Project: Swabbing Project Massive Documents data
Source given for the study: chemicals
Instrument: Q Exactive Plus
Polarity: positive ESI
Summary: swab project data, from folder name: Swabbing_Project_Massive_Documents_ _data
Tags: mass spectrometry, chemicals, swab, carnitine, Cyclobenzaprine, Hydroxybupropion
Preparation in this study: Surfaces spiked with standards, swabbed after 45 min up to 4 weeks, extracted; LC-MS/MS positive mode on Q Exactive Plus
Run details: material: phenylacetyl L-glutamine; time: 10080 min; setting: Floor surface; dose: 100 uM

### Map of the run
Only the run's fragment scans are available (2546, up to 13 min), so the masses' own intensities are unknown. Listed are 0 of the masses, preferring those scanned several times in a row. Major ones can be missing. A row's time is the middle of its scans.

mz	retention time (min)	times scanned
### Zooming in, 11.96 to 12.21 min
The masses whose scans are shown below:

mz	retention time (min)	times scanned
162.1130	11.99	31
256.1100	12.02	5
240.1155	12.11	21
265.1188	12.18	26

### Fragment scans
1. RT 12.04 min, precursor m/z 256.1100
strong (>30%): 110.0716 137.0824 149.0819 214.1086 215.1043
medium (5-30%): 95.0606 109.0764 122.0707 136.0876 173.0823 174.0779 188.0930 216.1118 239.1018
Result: Reads as inorganic or metal-containing ion. This scan alone may not settle the call.

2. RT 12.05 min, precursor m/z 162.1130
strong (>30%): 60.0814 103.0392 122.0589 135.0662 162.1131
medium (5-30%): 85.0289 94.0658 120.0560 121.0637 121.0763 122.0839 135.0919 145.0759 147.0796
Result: The ion is C7H16NO3+.

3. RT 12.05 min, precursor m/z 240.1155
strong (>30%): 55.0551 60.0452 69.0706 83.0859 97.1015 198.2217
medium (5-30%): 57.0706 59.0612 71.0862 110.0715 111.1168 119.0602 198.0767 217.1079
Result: By mass alone: 119.0602 C7H7N2+, 111.1168 C8H15+, 97.1015 C7H13+, 83.0859 C6H11+, 71.0862 C5H11+, 69.0706 C5H9+, 60.0452 C2H6NO+, 59.0612 C2H7N2+, 57.0706 C4H9+, 55.0551 C4H7+.

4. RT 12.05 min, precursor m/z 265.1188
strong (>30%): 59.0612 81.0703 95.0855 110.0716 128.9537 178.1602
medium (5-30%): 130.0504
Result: [M+H]+ of C13H16N2O4; best candidate, uncertain: Phenylacetylglutamine, NC(=O)CCC(NC(=O)Cc1ccccc1)C(=O)O. This scan alone may not settle the call.
Structure candidates for C13H16N2O4 [M+H]+, most likely first: Phenylacetylglutamine, NC(=O)CCC(NC(=O)Cc1ccccc1)C(=O)O 65%; other 35%
Fragment ions: 130.0504 = C5H8NO3+; 95.0855 = C7H11+; 81.0703 = C6H9+; 59.0612 = C2H7N2+

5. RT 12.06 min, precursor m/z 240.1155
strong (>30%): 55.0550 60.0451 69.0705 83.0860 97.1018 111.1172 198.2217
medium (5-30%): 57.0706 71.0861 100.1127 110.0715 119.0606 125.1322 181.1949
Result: C13H19ClNO+; most likely C13H18ClNO as [M+H]+. No structure assigned. This scan alone may not settle the call.
Fragment ions: 125.1322 = C9H17+; 111.1172 = C8H15+; 100.1127 = C6H14N+; 97.1018 = C7H13+; 83.0860 = C6H11+; 71.0861 = C5H11+; 69.0705 = C5H9+; 60.0451 = C2H6NO+; 57.0706 = C4H9+; 55.0550 = C4H7+

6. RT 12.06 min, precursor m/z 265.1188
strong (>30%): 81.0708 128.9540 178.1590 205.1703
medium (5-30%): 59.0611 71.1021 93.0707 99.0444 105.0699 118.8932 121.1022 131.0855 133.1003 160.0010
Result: Best ion formula, uncertain: C13H17N2O4+. This scan alone may not settle the call.

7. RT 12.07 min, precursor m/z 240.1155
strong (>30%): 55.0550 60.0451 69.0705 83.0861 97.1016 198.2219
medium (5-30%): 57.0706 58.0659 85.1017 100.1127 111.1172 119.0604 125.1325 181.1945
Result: C13H19ClNO+; most likely C13H18ClNO as [M+H]+. No structure assigned. This scan alone may not settle the call.
Fragment ions: 125.1325 = C9H17+; 111.1172 = C8H15+; 100.1127 = C6H14N+; 97.1016 = C7H13+; 85.1017 = C6H13+; 83.0861 = C6H11+; 69.0705 = C5H9+; 60.0451 = C2H6NO+; 58.0659 = C3H8N+; 57.0706 = C4H9+; 55.0550 = C4H7+

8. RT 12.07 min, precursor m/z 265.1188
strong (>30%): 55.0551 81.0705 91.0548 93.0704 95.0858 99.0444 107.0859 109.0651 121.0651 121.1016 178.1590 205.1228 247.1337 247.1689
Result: Best ion formula, uncertain: C13H17N2O4+. This scan alone may not settle the call.
Fragment ions: 121.1016 = C9H13+; 121.0651 = C8H9O+; 109.0651 = C7H9O+; 107.0859 = C8H11+; 99.0444 = C5H7O2+; 95.0858 = C7H11+; 93.0704 = C7H9+; 91.0548 = C7H7+; 81.0705 = C6H9+; 55.0551 = C4H7+

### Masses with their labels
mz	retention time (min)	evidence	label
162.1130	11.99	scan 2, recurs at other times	probably C7H16NO3+ (perhaps background, or a peak's tail)
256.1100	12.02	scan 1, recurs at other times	probably an inorganic or metal-containing ion (perhaps background, or a peak's tail)
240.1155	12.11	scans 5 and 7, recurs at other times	probably C13H18ClNO [M+H]+ (perhaps background, or a peak's tail)
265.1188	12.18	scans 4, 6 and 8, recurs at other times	tentatively Phenylacetylglutamine, C13H16N2O4 [M+H]+ (perhaps background, or a peak's tail)